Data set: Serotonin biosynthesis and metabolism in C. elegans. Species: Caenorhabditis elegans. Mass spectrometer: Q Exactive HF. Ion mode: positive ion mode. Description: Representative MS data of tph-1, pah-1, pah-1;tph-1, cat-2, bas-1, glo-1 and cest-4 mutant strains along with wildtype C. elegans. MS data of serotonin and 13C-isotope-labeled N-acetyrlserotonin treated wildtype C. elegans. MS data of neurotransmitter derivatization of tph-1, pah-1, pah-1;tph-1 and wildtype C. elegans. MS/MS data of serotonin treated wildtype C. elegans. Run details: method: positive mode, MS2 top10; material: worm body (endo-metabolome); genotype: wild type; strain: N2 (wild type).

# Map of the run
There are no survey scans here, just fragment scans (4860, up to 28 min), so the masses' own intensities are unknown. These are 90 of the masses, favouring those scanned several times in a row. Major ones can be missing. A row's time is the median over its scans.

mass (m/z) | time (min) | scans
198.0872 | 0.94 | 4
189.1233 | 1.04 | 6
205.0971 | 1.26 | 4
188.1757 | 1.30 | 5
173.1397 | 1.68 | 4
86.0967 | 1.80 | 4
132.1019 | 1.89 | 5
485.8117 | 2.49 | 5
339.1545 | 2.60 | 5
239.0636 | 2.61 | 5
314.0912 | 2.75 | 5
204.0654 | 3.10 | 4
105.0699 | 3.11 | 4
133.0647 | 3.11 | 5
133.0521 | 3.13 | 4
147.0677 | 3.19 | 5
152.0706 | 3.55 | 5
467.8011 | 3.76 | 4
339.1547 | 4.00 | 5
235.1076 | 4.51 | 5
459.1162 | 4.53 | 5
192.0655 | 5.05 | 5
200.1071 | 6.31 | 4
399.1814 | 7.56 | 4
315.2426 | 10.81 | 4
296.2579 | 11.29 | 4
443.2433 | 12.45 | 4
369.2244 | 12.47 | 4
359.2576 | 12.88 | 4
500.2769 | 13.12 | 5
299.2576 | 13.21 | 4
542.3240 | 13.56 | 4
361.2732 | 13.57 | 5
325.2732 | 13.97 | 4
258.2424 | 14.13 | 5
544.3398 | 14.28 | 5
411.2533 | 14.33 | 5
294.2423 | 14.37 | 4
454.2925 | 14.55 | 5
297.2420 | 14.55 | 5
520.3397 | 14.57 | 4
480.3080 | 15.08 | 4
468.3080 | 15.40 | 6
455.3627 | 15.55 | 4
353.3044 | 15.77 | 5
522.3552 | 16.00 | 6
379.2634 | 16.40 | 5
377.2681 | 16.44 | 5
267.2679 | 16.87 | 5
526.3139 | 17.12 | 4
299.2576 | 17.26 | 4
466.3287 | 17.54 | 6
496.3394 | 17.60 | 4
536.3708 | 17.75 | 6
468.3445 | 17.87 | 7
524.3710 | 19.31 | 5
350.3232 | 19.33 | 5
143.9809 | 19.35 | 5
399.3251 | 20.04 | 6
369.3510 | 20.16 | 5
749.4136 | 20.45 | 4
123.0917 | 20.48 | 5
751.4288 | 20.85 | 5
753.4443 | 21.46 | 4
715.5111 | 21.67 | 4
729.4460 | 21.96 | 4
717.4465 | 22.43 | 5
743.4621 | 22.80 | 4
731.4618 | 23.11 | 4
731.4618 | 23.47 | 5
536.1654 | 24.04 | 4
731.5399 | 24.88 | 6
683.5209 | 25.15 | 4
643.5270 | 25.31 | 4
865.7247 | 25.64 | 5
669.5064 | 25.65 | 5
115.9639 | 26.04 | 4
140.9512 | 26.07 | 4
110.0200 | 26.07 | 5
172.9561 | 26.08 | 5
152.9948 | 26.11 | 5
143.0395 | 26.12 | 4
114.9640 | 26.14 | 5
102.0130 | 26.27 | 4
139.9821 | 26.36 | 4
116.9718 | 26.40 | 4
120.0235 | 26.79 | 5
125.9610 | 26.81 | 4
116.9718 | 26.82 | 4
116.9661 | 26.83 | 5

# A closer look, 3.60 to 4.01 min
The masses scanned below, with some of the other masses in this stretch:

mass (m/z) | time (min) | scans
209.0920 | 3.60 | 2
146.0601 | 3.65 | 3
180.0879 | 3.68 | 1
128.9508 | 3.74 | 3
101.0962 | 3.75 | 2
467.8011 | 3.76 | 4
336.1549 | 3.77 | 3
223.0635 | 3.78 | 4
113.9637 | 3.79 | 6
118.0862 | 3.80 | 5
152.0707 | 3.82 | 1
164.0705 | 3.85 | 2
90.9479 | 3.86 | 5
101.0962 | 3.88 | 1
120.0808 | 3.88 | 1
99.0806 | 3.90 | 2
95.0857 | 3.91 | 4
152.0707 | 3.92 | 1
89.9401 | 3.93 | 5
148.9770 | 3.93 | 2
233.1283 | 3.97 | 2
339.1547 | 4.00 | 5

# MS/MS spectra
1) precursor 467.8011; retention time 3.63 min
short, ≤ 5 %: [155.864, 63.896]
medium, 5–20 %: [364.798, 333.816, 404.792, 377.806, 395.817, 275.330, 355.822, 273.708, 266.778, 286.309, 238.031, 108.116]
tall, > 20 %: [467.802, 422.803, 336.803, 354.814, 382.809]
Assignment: Likely inorganic or metal-containing ion.

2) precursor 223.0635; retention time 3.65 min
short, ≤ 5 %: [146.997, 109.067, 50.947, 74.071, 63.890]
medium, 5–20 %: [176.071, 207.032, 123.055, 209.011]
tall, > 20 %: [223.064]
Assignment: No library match. No confident formula. Low-mass fragments fit 123.055 C6H7N2O+.

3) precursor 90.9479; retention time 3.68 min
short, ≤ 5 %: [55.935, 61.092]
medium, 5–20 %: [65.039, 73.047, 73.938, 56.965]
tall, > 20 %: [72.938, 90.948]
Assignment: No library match. No confident formula. Neutral losses: H2O to 72.938.

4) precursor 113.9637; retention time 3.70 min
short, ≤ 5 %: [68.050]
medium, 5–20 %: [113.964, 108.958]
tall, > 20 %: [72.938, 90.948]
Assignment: Likely iron adduct ion: FeC2H4NO+.

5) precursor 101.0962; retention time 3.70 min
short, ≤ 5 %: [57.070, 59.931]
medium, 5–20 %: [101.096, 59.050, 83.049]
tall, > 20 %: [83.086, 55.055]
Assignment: Ion C6H13O+, likely [M+H]+ of C6H12O; structure open.
Assigned peaks:
- m/z 55.055 C4H7+ (C2H6O lost)
- m/z 59.050 C3H7O+ (C3H6 lost)
- m/z 83.086 C6H11+ (H2O lost)
- m/z 101.096 precursor

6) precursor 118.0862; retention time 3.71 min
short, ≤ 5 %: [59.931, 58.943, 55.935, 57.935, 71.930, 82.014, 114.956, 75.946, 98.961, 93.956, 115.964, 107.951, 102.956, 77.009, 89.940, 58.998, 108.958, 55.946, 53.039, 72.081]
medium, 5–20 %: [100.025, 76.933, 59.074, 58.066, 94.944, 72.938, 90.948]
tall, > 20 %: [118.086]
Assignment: The ion is C5H12NO2+.

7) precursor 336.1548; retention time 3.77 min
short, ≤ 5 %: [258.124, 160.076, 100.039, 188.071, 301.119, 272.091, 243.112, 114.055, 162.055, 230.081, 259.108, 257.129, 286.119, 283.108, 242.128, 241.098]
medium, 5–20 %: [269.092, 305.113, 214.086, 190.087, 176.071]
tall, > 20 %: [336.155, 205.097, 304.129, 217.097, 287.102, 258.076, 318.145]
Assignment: The ion is C16H22N3O5+.
Assigned peaks:
- m/z 100.039 C4H6NO2+
- m/z 114.055 C5H8NO2+
- m/z 160.076 C10H10NO+
- m/z 162.055 C9H8NO2+
- m/z 176.071 C10H10NO2+
- m/z 188.071 C11H10NO2+
- m/z 190.087 C11H12NO2+
- m/z 205.097 C11H13N2O2+
- m/z 214.086 C13H12NO2+
- m/z 217.097 C12H13N2O2+
- m/z 230.081 C13H12NO3+
- m/z 241.098 C14H13N2O2+
- m/z 242.128 C14H16N3O+ (C2H6O4 lost)
- m/z 243.112 C14H15N2O2+ (C2H7NO3 lost)
- m/z 257.129 C15H17N2O2+ (CH5NO3 lost)
- m/z 258.076 C14H12NO4+
- m/z 258.124 C14H16N3O2+ (C2H6O3 lost)
- m/z 259.108 C14H15N2O3+ (C2H7NO2 lost)
- m/z 269.092 C15H13N2O3+
- m/z 272.091 C15H14NO4+
- m/z 283.108 C16H15N2O3+ (2 H2O + NH3 lost)
- m/z 286.119 C15H16N3O3+
- m/z 287.102 C15H15N2O4+
- m/z 301.119 C16H17N2O4+ (H2O + NH3 lost)
- m/z 304.129 C15H18N3O4+ (CH4O lost)
- m/z 305.113 C15H17N2O5+ (CH5N lost)
- m/z 318.145 C16H20N3O4+ (H2O lost)
- m/z 336.155 precursor

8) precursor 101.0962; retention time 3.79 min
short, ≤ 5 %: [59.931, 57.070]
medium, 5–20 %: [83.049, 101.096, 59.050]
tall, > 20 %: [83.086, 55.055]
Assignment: Ion C6H13O+, likely [M+H]+ of C6H12O; structure open.
Assigned peaks:
- m/z 55.055 C4H7+ (C2H6O lost)
- m/z 59.050 C3H7O+ (C3H6 lost)
- m/z 83.086 C6H11+ (H2O lost)
- m/z 101.096 precursor

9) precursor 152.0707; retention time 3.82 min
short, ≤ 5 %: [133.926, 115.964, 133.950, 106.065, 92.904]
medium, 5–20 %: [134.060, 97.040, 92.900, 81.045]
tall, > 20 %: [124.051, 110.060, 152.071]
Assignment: Tentatively Acetaminophen, CC(=O)Nc1ccc(O)cc1 (C8H9NO2, [M+H]+).

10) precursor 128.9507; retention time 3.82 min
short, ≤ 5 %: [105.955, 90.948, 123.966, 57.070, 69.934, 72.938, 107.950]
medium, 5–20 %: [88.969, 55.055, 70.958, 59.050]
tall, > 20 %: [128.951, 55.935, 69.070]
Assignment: Likely inorganic or metal-containing ion.

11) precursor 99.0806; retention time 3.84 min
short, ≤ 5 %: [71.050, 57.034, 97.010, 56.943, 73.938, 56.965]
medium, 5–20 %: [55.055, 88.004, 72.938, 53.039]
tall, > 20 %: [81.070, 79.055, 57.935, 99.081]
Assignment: Ion C6H11O+, likely [M+H]+ of C6H10O; structure open.
Assigned peaks:
- m/z 53.039 C4H5+ (C2H6O lost)
- m/z 55.055 C4H7+ (C2H4O lost)
- m/z 57.034 C3H5O+ (C3H6 lost)
- m/z 71.050 C4H7O+ (C2H4 lost)
- m/z 81.070 C6H9+ (H2O lost)
- m/z 99.081 precursor

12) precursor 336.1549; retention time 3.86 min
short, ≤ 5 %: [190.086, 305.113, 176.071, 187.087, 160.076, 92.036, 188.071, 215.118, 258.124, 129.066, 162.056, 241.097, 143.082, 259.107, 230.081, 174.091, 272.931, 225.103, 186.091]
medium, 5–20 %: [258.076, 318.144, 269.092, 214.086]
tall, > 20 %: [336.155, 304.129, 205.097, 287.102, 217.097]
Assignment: The ion is C16H22N3O5+.
Assigned peaks:
- m/z 129.066 C5H9N2O2+
- m/z 143.082 C6H11N2O2+
- m/z 160.076 C10H10NO+
- m/z 162.056 C9H8NO2+
- m/z 174.091 C11H12NO+
- m/z 176.071 C10H10NO2+
- m/z 186.091 C12H12NO+
- m/z 187.087 C11H11N2O+
- m/z 188.071 C11H10NO2+
- m/z 190.086 C11H12NO2+
- m/z 205.097 C11H13N2O2+
- m/z 214.086 C13H12NO2+
- m/z 215.118 C13H15N2O+
- m/z 217.097 C12H13N2O2+
- m/z 225.103 C14H13N2O+
- m/z 230.081 C13H12NO3+
- m/z 241.097 C14H13N2O2+
- m/z 258.076 C14H12NO4+
- m/z 258.124 C14H16N3O2+ (C2H6O3 lost)
- m/z 269.092 C15H13N2O3+
- m/z 287.102 C15H15N2O4+
- m/z 304.129 C15H18N3O4+ (CH4O lost)
- m/z 305.113 C15H17N2O5+ (CH5N lost)
- m/z 318.144 C16H20N3O4+ (H2O lost)
- m/z 336.155 precursor

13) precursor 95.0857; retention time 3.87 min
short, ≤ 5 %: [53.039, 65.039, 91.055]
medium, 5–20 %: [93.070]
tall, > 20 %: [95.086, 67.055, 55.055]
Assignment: The ion is C7H11+.
Assigned peaks:
- m/z 53.039 C4H5+ (C3H6 lost)
- m/z 55.055 C4H7+ (C3H4 lost)
- m/z 67.055 C5H7+ (C2H4 lost)
- m/z 95.086 precursor

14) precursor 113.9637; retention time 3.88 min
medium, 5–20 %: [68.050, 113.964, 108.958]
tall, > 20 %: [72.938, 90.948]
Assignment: Likely iron adduct ion: FeC2H4NO+.

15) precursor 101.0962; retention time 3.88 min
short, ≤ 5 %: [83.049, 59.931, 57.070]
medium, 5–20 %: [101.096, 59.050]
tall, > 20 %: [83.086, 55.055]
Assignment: Ion C6H13O+, likely [M+H]+ of C6H12O; structure open.
Assigned peaks:
- m/z 55.055 C4H7+ (C2H6O lost)
- m/z 59.050 C3H7O+ (C3H6 lost)
- m/z 83.086 C6H11+ (H2O lost)
- m/z 101.096 precursor

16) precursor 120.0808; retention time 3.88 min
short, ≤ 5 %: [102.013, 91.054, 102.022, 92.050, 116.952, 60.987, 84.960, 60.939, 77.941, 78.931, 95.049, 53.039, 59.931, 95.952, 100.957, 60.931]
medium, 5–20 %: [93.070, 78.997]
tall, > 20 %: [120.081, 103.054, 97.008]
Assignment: The ion is C8H10N+.
Assigned peaks:
- m/z 91.054 C7H7+ (CH3N lost)
- m/z 92.050 C6H6N+ (C2H4 lost)
- m/z 93.070 C7H9+ (HCN lost)
- m/z 103.054 C8H7+ (NH3 lost)
- m/z 120.081 precursor

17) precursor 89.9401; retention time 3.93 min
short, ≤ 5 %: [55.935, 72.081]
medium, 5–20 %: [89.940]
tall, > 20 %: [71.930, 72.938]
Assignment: Likely inorganic or metal-containing ion.

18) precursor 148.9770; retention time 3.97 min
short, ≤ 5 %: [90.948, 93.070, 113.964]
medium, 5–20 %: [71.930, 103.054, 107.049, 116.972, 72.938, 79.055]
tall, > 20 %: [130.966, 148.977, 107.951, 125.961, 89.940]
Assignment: Likely inorganic or metal-containing ion.

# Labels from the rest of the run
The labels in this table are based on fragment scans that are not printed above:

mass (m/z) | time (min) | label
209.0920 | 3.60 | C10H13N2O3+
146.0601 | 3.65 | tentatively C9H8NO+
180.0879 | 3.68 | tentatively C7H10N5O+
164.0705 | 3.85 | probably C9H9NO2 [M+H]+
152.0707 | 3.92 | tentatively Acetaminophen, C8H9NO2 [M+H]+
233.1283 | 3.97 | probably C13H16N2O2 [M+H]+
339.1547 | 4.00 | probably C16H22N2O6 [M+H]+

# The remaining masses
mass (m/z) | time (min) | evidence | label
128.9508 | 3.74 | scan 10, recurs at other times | probably an inorganic or metal-containing ion (perhaps background, or a peak's tail)
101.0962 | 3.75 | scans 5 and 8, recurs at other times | probably C6H12O [M+H]+ (perhaps background, or a peak's tail)
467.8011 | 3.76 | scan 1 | probably an inorganic or metal-containing ion
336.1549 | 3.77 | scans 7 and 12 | C16H22N3O5+
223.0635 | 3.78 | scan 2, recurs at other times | unlabelled (perhaps background, or a peak's tail)
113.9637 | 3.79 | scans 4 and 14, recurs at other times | probably an iron adduct ion (perhaps background, or a peak's tail)
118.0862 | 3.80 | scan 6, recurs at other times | probably C5H12NO2+ (perhaps background, or a peak's tail)
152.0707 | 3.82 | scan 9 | tentatively Acetaminophen, C8H9NO2 [M+H]+
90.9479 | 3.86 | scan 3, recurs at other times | unlabelled (perhaps background, or a peak's tail)
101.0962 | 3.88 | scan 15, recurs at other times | probably C6H12O [M+H]+ (perhaps background, or a peak's tail)
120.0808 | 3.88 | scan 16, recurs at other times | C8H10N+ (perhaps background, or a peak's tail)
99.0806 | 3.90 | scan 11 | probably C6H10O [M+H]+
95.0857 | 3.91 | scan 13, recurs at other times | C7H11+ (perhaps background, or a peak's tail)
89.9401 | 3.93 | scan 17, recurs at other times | probably an inorganic or metal-containing ion (perhaps background, or a peak's tail)
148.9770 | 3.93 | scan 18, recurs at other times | probably an inorganic or metal-containing ion (perhaps background, or a peak's tail)